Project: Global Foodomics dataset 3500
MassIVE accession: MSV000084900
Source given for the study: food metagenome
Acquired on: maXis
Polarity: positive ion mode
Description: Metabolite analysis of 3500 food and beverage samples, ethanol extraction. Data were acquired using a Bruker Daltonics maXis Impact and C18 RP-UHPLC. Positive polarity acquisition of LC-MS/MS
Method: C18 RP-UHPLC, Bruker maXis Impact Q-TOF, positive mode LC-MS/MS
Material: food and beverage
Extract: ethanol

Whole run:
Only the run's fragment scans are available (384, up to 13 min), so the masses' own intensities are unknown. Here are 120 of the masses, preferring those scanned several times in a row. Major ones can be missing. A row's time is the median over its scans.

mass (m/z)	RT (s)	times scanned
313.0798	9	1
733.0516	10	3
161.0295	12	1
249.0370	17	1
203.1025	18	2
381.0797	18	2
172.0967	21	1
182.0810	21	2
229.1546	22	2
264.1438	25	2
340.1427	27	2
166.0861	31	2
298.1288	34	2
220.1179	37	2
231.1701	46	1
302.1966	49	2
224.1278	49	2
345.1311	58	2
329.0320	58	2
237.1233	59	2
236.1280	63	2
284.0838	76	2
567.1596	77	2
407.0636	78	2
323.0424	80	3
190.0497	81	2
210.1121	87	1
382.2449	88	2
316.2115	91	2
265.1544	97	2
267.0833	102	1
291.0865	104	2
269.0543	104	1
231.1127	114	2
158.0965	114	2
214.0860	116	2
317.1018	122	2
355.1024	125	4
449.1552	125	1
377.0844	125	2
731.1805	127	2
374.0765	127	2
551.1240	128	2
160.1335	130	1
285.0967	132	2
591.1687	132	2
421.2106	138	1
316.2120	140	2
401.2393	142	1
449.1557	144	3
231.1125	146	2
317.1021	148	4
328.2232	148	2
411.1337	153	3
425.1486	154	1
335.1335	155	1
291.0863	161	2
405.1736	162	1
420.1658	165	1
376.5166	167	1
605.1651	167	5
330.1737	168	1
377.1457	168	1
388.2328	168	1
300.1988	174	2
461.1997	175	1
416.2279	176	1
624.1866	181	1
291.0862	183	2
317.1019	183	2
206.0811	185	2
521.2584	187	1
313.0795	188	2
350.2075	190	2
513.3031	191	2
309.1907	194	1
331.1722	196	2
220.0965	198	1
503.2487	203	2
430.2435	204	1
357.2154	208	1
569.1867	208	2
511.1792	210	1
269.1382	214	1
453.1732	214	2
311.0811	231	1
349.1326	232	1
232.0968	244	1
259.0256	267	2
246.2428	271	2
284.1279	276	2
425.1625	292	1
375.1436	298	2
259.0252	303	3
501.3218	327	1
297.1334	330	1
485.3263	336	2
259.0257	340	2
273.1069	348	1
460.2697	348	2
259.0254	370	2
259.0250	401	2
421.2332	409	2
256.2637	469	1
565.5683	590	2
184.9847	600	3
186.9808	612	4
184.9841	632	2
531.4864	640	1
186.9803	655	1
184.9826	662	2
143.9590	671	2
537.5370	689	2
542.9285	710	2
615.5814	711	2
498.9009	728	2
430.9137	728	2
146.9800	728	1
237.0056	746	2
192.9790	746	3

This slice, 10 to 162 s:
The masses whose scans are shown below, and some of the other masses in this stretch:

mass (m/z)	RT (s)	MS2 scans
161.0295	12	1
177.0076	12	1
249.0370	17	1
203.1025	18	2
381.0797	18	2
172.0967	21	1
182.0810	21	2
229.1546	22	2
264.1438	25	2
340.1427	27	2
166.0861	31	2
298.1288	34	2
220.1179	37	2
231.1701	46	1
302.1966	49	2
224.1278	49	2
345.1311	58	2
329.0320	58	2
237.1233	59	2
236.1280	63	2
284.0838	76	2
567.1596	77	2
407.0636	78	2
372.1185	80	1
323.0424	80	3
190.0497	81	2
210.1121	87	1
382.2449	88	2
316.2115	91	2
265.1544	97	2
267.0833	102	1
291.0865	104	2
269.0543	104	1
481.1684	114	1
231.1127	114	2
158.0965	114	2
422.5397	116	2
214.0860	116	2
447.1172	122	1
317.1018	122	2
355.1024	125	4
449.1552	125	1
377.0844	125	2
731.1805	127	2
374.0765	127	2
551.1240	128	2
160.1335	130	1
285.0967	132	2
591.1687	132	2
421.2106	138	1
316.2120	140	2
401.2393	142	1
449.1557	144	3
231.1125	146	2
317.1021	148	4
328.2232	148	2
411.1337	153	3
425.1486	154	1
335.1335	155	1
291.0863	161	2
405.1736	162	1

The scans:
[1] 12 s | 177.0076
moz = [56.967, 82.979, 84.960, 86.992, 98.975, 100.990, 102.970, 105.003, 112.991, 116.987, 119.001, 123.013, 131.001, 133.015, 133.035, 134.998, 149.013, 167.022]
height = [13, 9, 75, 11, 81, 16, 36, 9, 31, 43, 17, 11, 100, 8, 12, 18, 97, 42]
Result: Probably not a sample metabolite as such: calcium adduct ion, CaC4H9O5+.

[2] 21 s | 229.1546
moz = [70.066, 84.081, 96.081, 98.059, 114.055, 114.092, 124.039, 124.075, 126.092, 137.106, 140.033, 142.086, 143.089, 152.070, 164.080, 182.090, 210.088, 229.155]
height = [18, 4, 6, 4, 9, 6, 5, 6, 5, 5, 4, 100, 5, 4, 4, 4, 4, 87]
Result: Tentatively Tmap, CC(C(=O)N1CCCC1C(=O)[O-])[N+](C)(C)C (C11H21N2O3, [M]+).
Assigned peaks:
- 70.066 C4H8N+
- 84.081 C5H10N+
- 96.081 C6H10N+
- 114.055 C5H8NO2+
- 114.092 C6H12NO+
- 124.039 C6H6NO2+
- 124.075 C7H10NO+
- 126.092 C7H12NO+
- 137.106 C8H13N2+ loss of C3H8O3
- 142.086 C7H12NO2+ loss of C4H9NO
- 229.155 C11H21N2O3+ precursor
Structure candidates for C11H20N2O3 [M]+, most likely first:
- Tmap, CC(C(=O)N1CCCC1C(=O)[O-])[N+](C)(C)C 0.57
- not listed 0.43

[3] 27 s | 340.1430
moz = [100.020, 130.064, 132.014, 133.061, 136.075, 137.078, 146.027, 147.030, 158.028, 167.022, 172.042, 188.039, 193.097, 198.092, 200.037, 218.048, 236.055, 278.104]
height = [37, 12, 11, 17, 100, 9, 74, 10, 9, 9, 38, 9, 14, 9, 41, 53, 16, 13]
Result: Low-mass fragments fit 130.064 C9H8N+.

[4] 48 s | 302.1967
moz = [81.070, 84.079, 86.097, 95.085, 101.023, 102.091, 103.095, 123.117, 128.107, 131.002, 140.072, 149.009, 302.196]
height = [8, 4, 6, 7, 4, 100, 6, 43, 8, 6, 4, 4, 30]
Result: Tentatively CC1(C)CC(OC(=O)CCC(=O)O)CC(C)(C)N1CCO (C15H27NO5, [M+H]+).
Assigned peaks:
- 81.070 C6H9+
- 86.097 C5H12N+
- 95.085 C7H11+
- 102.091 C5H12NO+
- 123.117 C9H15+
- 128.107 C7H14NO+
- 302.196 C15H28NO5+ precursor
Structure candidates for C15H27NO5 [M+H]+, most likely first:
- CC1(C)CC(OC(=O)CCC(=O)O)CC(C)(C)N1CCO 0.64
- CC1(C)CC(O)CC(C)(C)N1CCOC(=O)CCC(=O)O 0.05
- CCON1C(C)(C)CC(OC(=O)CCC(=O)O)CC1(C)C 0.04
- CC(O)N1C(C)(C)CC(OC(=O)CCC(=O)O)CC1(C)C 0.03
- not listed 0.24

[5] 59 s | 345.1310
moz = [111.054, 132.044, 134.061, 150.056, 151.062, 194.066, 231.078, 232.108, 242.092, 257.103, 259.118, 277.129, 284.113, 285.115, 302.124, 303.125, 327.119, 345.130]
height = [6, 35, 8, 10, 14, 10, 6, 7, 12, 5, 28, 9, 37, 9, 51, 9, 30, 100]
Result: Mass differences fit H2O to 327.119, HNCO to 302.124.

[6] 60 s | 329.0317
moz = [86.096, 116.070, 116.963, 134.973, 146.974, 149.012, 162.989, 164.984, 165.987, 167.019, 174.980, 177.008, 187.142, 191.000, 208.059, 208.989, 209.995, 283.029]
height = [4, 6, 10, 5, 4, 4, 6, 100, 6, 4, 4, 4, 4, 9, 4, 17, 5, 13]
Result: Reads as inorganic or metal-containing ion.

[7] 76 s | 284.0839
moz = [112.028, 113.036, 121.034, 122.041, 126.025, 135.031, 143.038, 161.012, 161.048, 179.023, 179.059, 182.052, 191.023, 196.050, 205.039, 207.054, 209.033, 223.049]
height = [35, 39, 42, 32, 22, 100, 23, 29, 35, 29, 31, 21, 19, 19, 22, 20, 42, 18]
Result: Unknown.

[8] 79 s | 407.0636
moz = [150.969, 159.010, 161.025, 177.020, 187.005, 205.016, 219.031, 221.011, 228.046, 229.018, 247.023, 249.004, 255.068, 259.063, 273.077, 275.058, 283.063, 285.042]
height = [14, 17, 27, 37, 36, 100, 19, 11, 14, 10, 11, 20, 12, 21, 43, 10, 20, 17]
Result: Formula candidates: C17H16N2O8P+ 0.46.

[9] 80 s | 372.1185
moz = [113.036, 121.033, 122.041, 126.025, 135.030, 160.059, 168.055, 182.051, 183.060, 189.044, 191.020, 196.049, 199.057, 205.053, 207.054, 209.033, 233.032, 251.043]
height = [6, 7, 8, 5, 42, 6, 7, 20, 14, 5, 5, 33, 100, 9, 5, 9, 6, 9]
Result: Formula candidates: C16H20F2N3O3S+ 0.31. Low-mass fragments fit 168.055 C10H6N3+.

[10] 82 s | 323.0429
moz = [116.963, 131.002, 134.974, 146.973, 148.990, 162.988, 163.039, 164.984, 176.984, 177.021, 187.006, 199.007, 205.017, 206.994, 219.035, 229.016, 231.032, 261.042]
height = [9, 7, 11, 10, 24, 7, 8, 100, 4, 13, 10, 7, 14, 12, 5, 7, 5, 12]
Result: Formula candidates: C11H15O9S+ 0.43.

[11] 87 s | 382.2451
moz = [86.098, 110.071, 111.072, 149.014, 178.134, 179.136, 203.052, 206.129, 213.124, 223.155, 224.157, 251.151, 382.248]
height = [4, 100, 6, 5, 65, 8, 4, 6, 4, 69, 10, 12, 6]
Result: C18H32N5O4+; most likely C18H31N5O4 as [M+H]+. No structure assigned.
Assigned peaks:
- 110.071 C5H8N3+
- 178.134 C10H16N3+
- 206.129 C11H16N3O+
- 223.155 C11H19N4O+
- 251.151 C14H21NO3+•
- 382.248 C18H32N5O4+ precursor
Structure candidates for C18H31N5O4 [M+H]+, most likely first:
- CC(C)CC(NC(=O)C(CC(C)C)NC(=O)C(N)Cc1cnc[nH]1)C(=O)O 0.16
- CCC(C)C(NC(=O)C(CC(C)C)NC(=O)C(N)Cc1cnc[nH]1)C(=O)O 0.08
- CCC(C)C(NC(=O)C(NC(=O)C(N)Cc1cnc[nH]1)C(C)CC)C(=O)O 0.08
- CCC(C)C(NC(=O)C(N)Cc1cnc[nH]1)C(=O)NC(CC(C)C)C(=O)O 0.06
- not listed 0.62

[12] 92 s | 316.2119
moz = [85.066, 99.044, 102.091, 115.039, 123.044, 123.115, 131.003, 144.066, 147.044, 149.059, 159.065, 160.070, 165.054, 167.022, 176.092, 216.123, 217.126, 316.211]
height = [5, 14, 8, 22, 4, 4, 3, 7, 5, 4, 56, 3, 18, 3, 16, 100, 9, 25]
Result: Tentatively COC(=O)CCC(=O)OCCN1C(C)(C)CC(O)CC1(C)C (C16H29NO5, [M+H]+).
Assigned peaks:
- 85.066 C5H9O+
- 99.044 C5H7O2+
- 102.091 C5H12NO+
- 115.039 C5H7O3+
- 144.066 C6H10NO3+
- 147.044 C9H7O2+
- 159.065 C7H11O4+
- 165.054 C9H9O3+
- 176.092 C7H14NO4+
- 216.123 C10H18NO4+
- 316.211 C16H30NO5+ precursor
Structure candidates for C16H29NO5 [M+H]+, most likely first:
- COC(=O)CCC(=O)OCCN1C(C)(C)CC(O)CC1(C)C 0.63
- C=C(CC(=O)OC)OOCCN1C(C)(C)CC(O)CC1(C)C 0.06
- COC(=O)CCC(=O)OCCN1C(C)(C)CCC(O)C1(C)C 0.03
- not listed 0.28

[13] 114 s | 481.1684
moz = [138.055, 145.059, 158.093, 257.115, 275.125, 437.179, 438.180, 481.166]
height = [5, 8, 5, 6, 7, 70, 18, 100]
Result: Composition C21H30NaO11+; not identified further.
Assigned peaks:
- 275.125 C14H20NaO4+
- 437.179 C20H30NaO9+ loss of CO2
- 481.166 C21H30NaO11+ precursor
Structure candidates for C21H30O11 [M+Na]+, most likely first:
- CC(C=CC1(O)C2(C)CC(OCC3OC(O)C(O)C(O)C3O)CC1(C)C(=O)O2)=CC(=O)O 0.08
- CC1C(OC2OC(CO)C(O)C(O)C2O)CCC2(C)C(O)c3ccoc3C(O)(C(=O)O)C12 0.04
- not listed 0.88

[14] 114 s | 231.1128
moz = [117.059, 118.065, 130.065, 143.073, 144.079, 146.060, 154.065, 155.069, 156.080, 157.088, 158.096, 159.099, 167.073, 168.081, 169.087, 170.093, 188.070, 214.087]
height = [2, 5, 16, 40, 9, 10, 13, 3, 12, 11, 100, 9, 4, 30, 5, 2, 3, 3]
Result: C13H14N2O2, seen as [M+H]+. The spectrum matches Tetrahydroharman-3-carboxylic acid, CC1NC(C(=O)O)Cc2c1[nH]c1ccccc21 (MSI level 2).
Assigned peaks:
- 118.065 C8H8N+
- 130.065 C9H8N+ indolylmethyl (quinolinium)
- 143.073 C10H9N+•
- 146.060 C9H8NO+ loss of C4H7NO
- 154.065 C11H8N+ loss of C2H7NO2
- 156.080 C11H10N+ loss of C2H5NO2
- 157.088 C11H11N+•
- 158.096 C11H12N+ loss of C2H3NO2
- 168.081 C12H10N+ loss of CH5NO2
- 188.070 C11H10NO2+ loss of C2H5N
- 214.087 C13H12NO2+ loss of NH3

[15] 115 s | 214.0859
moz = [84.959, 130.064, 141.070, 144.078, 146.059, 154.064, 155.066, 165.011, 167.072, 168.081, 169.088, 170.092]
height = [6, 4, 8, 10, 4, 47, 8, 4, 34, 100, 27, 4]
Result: Elutes with scan 14, and together they fit one molecule, C13H14N2O2, as [M+H]+ there and [M+H-NH3]+ here. The ion is then C13H12NO2+.
Assigned peaks:
- 141.070 C11H9+ loss of C2H3NO2
- 154.064 C11H8N+ loss of C2H4O2
- 167.072 C12H9N+•
- 168.081 C12H10N+ loss of CH2O2
- 169.088 C12H11N+•
Structure candidates for C13H11NO2 [M+H]+, most likely first:
- 5-(1H-indol-3-yl)penta-2,4-dienoic acid, O=C(O)C=CC=Cc1c[nH]c2ccccc12 0.07
- 2-(3H-pyrrolo[1,2-a]indol-3-yl)acetic acid, O=C(O)CC1C=Cn2c1cc1ccccc12 0.05
- not listed 0.88

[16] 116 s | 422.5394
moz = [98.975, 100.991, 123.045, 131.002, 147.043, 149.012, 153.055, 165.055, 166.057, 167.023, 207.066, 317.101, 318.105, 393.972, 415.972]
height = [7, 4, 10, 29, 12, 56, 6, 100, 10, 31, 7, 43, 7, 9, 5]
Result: Low-mass fragments fit 153.055 C8H9O3+, 123.045 C7H7O2+.

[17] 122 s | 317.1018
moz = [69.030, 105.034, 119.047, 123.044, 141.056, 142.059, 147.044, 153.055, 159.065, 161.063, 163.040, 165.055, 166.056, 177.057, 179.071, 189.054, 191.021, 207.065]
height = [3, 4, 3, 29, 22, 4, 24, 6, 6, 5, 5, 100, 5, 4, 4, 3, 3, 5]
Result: C17H17O6+; most likely C17H16O6 as [M+H]+. No structure assigned.
Assigned peaks:
- 123.044 C7H7O2+
- 147.044 C9H7O2+
- 153.055 C8H9O3+
- 159.065 C7H11O4+
- 165.055 C9H9O3+
- 207.065 C11H11O4+

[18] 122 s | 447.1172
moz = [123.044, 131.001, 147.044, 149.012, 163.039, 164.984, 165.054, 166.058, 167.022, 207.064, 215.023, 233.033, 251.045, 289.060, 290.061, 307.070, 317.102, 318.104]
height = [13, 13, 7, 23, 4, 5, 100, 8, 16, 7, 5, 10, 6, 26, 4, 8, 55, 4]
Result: Formula candidates: C16H23N4O9S+ 0.19.

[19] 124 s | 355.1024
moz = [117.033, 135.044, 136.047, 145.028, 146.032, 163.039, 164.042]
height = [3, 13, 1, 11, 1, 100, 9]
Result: [M+H]+ of Chlorogenic Acid (C16H18O9); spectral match. O=C(C=Cc1ccc(O)c(O)c1)OC1CC(O)(C(=O)O)CC(O)C1O Could also be Cryptochlorogenic acid (O=C(C=Cc1ccc(O)c(O)c1)OC1C(O)CC(O)(C(=O)O)CC1O).
Assigned peaks:
- 117.033 C8H5O+
- 135.044 C8H7O2+
- 145.028 C9H5O2+
- 163.039 C9H7O3+

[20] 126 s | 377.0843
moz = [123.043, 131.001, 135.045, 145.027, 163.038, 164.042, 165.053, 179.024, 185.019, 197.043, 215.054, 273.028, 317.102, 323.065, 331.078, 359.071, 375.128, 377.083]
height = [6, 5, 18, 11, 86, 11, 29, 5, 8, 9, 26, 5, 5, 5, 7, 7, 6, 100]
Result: Comes out with scan 19, and the two masses fit one molecule, C16H18O9, as [M+H]+ there and [M+Na]+ here. Tentatively Chlorogenic Acid, O=C(C=Cc1ccc(O)c(O)c1)OC1CC(O)(C(=O)O)CC(O)C1O (C16H18O9, [M+Na]+).
Assigned peaks:
- 135.045 C8H7O2+
- 145.027 C9H5O2+
- 163.038 C9H7O3+
- 197.043 C7H10NaO5+
- 215.054 C9H11O6+
- 331.078 C15H16NaO7+ loss of CH2O2
- 377.083 C16H18NaO9+ precursor
Structure candidates for C16H18O9 [M+Na]+, most likely first:
- Chlorogenic Acid, O=C(C=Cc1ccc(O)c(O)c1)OC1CC(O)(C(=O)O)CC(O)C1O 0.68
- Cryptochlorogenic acid, O=C(C=Cc1ccc(O)c(O)c1)OC1C(O)CC(O)(C(=O)O)CC1O 0.15
- 1-Caffeoylquinic acid, O=C(C=Cc1ccc(O)c(O)c1)OC1(C(=O)O)CC(O)C(O)C(O)C1 0.03
- not listed 0.14

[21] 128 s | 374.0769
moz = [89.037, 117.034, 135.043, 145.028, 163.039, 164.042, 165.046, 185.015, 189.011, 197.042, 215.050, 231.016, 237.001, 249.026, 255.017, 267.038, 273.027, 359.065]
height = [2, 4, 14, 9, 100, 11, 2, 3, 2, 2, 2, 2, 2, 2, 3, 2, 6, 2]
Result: No annotation.

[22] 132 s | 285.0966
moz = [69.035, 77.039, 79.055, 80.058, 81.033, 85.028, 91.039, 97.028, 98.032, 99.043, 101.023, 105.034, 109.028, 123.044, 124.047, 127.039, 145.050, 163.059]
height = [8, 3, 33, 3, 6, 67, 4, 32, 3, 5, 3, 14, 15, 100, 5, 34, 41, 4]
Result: Likely Benzoyl-beta-D-glucoside, O=C(OC1OC(CO)C(O)C(O)C1O)c1ccccc1 or a close isomer (C13H16O7, [M+H]+).
Assigned peaks:
- 81.033 C5H5O+
- 85.028 C4H5O2+
- 97.028 C5H5O2+
- 99.043 C5H7O2+
- 105.034 C7H5O+
- 109.028 C6H5O2+
- 123.044 C7H7O2+
- 127.039 C6H7O3+
- 145.050 C6H9O4+

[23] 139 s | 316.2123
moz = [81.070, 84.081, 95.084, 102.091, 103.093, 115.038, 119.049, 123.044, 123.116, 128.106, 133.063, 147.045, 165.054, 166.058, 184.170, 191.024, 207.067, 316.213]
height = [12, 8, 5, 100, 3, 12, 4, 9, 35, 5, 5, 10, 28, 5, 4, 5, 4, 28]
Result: C16H30NO5+; most likely C16H29NO5 as [M+H]+. No structure assigned.
Assigned peaks:
- 81.070 C6H9+
- 84.081 C5H10N+
- 102.091 C5H12NO+
- 115.038 C5H7O3+
- 123.044 C7H7O2+
- 123.116 C9H15+
- 128.106 C7H14NO+
- 165.054 C9H9O3+
- 316.213 C16H30NO5+ precursor
Structure candidates for C16H29NO5 [M+H]+, most likely first:
- COC(=O)CCC(=O)OCCN1C(C)(C)CC(O)CC1(C)C 0.11
- CC1(C)CC(OC(=O)CCCC(=O)O)CC(C)(C)N1CCO (in silico) 0.03
- COC(=O)CCC(=O)OC1CC(C)(C)N(CCO)C(C)(C)C1 (in silico) 0.03
- not listed 0.83

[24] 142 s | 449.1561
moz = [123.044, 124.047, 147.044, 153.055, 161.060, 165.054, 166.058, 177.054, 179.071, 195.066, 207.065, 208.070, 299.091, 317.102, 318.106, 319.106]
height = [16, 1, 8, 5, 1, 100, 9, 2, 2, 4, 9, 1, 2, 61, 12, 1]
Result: Formula candidates: C21H25N2O9+ 0.51. Top candidate: [M+H]+ of C21H24N2O9. Under C21H25N2O9+: assigned product ions: 317.102 C17H17O6+, 207.065 C11H11O4+, 195.066 C10H11O4+, 165.054 C9H9O3+, 153.055 C8H9O3+, 147.044 C9H7O2+, 123.044 C7H7O2+.

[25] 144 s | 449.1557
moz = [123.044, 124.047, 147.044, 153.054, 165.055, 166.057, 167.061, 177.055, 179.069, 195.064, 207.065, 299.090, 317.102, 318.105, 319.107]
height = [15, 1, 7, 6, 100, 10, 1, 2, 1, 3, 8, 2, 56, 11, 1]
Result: Formula candidates: C21H25N2O9+ 0.56. Top candidate: [M+H]+ of C21H24N2O9. Under C21H25N2O9+: peaks explained: 317.102 C17H17O6+, 207.065 C11H11O4+, 165.055 C9H9O3+, 153.054 C8H9O3+, 147.044 C9H7O2+, 123.044 C7H7O2+.

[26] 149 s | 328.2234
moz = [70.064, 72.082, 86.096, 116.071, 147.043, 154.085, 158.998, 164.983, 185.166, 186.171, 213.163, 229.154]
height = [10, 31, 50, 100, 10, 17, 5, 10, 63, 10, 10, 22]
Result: C16H30N3O4+; most likely C16H29N3O4 as [M+H]+. No structure assigned. Likely class: Carboxylic acids and derivatives.
Assigned peaks:
- 70.064 C4H8N+
- 86.096 C5H12N+
- 116.071 C5H10NO2+
- 147.043 C9H7O2+
- 154.085 C8H12NO2+
- 185.166 C10H21N2O+
- 229.154 C11H21N2O3+ loss of C5H9NO
Structure candidates for C16H29N3O4 [M+H]+, most likely first:
- Ile-Val-Pro, CCC(C)C(N)C(=O)NC(C(=O)N1CCCC1C(=O)O)C(C)C 0.10
- Val-Ile-Pro, CCC(C)C(NC(=O)C(N)C(C)C)C(=O)N1CCCC1C(=O)O 0.08
- Leu-Val-Pro, CC(C)CC(N)C(=O)NC(C(=O)N1CCCC1C(=O)O)C(C)C 0.06
- Val-Leu-Pro, CC(C)CC(NC(=O)C(N)C(C)C)C(=O)N1CCCC1C(=O)O 0.04
- not listed 0.72

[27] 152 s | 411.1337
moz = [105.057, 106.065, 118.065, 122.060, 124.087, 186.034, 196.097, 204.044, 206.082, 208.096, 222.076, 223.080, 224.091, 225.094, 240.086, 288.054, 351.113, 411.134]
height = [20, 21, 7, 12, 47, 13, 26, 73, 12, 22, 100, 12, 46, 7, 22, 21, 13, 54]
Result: C17H23N4O6S+; most likely C17H22N4O6S as [M+H]+. No structure assigned.
Assigned peaks:
- 105.057 C7H7N+•
- 106.065 C7H8N+
- 118.065 C8H8N+
- 122.060 C7H8NO+
- 124.087 C6H10N3+
- 196.097 C10H14NO3+
- 206.082 C11H12NO3+
- 208.096 C11H14NO3+
- 222.076 C11H12NO4+
- 224.091 C11H14NO4+
- 240.086 C11H14NO5+
- 288.054 C11H14NO6S+
- 411.134 C17H23N4O6S+ precursor
Structure candidates for C17H22N4O6S [M+H]+, most likely first:
- Cc1cc(C)nc(NS(=O)(=O)c2ccc(NCC(=O)C(O)C(O)CO)cc2)n1 (in silico) 0.11
- not listed 0.89

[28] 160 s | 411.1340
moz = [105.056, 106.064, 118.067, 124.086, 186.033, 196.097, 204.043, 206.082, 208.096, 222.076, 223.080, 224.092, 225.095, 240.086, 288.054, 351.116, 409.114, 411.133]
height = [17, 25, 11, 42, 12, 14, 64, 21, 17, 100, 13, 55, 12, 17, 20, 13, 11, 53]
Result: C17H23N4O6S+; most likely C17H22N4O6S as [M+H]+. No structure assigned.
Assigned peaks:
- 105.056 C7H7N+•
- 124.086 C6H10N3+
- 196.097 C10H14NO3+
- 208.096 C11H14NO3+
- 222.076 C11H12NO4+
- 224.092 C11H14NO4+
- 240.086 C11H14NO5+
- 288.054 C11H14NO6S+
- 411.133 C17H23N4O6S+ precursor
Structure candidates for C17H22N4O6S [M+H]+, most likely first:
- Cc1cc(C)nc(NS(=O)(=O)c2ccc(NCC(=O)C(O)C(O)CO)cc2)n1 (in silico) 0.11
- not listed 0.89

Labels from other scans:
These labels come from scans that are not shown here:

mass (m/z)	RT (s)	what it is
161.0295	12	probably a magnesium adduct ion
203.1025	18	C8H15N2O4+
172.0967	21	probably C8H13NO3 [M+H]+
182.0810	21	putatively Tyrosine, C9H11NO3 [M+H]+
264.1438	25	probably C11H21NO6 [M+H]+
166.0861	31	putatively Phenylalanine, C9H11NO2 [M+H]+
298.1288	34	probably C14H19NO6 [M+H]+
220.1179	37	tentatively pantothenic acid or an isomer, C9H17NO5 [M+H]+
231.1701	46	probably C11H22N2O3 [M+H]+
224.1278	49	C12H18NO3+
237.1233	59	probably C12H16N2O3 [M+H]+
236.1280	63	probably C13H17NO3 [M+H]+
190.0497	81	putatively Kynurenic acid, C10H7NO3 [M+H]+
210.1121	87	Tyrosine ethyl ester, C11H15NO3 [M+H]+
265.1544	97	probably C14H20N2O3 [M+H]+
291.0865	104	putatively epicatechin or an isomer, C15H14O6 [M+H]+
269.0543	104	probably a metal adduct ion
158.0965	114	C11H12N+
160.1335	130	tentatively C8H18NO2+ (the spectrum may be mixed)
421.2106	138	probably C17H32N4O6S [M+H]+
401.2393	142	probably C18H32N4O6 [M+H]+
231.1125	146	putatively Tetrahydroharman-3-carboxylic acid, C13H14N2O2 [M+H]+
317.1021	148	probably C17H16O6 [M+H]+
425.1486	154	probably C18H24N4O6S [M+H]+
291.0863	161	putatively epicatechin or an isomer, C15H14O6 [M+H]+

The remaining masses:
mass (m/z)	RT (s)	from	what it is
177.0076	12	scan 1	probably a calcium adduct ion
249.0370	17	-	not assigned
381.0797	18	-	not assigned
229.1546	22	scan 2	tentatively Tmap, C11H21N2O3 [M]+
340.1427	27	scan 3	not assigned
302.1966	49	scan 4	tentatively CC1(C)CC(OC(=O)CCC(=O)O)CC(C)(C)N1CCO, C15H27NO5 [M+H]+, usually a lab contaminant
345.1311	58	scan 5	not assigned
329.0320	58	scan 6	probably an inorganic or metal-containing ion
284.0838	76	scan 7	not assigned
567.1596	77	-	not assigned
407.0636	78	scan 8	not assigned
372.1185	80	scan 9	not assigned
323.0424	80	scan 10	not assigned
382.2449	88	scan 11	probably C18H31N5O4 [M+H]+
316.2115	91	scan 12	tentatively COC(=O)CCC(=O)OCCN1C(C)(C)CC(O)CC1(C)C, C16H29NO5 [M+H]+, usually a lab contaminant
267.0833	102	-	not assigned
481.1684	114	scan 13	C21H30NaO11+
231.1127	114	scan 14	putatively Tetrahydroharman-3-carboxylic acid, C13H14N2O2 [M+H]+
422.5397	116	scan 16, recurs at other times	not assigned (perhaps background, or a peak's tail)
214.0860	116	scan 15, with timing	probably [M+H-NH3]+ of the molecule that gives 231.1127 (putatively Tetrahydroharman-3-carboxylic acid)
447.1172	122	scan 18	not assigned
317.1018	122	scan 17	probably C17H16O6 [M+H]+
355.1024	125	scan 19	putatively Chlorogenic Acid or an isomer, C16H18O9 [M+H]+
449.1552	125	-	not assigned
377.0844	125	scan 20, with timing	probably [M+Na]+ of the molecule that gives 355.1024 (putatively Chlorogenic Acid or an isomer)
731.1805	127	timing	probably [2M+Na]+ of the molecule that gives 355.1024 (putatively Chlorogenic Acid or an isomer)
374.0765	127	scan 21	not assigned
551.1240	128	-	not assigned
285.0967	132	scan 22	likely Benzoyl-beta-D-glucoside or an isomer, C13H16O7 [M+H]+
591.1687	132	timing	probably [2M+Na]+ of the molecule that gives 285.0967 (likely Benzoyl-beta-D-glucoside or an isomer)
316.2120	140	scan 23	probably C16H29NO5 [M+H]+
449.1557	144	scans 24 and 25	not assigned
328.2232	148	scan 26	probably C16H29N3O4 [M+H]+
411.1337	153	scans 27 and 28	probably C17H22N4O6S [M+H]+
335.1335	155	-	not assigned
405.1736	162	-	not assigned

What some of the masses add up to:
- At 114 s, 2 masses probably come from one molecule, putatively Tetrahydroharman-3-carboxylic acid (C13H14N2O2): 231.1127 [M+H]+ and 214.0860 [M+H-NH3]+.
- At 125 s, 3 masses probably come from one molecule, putatively Chlorogenic Acid or an isomer (C16H18O9): 355.1024 [M+H]+, 377.0844 [M+Na]+ and 731.1805 [2M+Na]+.
- At 132 s, 2 masses probably come from one molecule, likely Benzoyl-beta-D-glucoside or an isomer (C13H16O7): 285.0967 [M+H]+ and 591.1687 [2M+Na]+.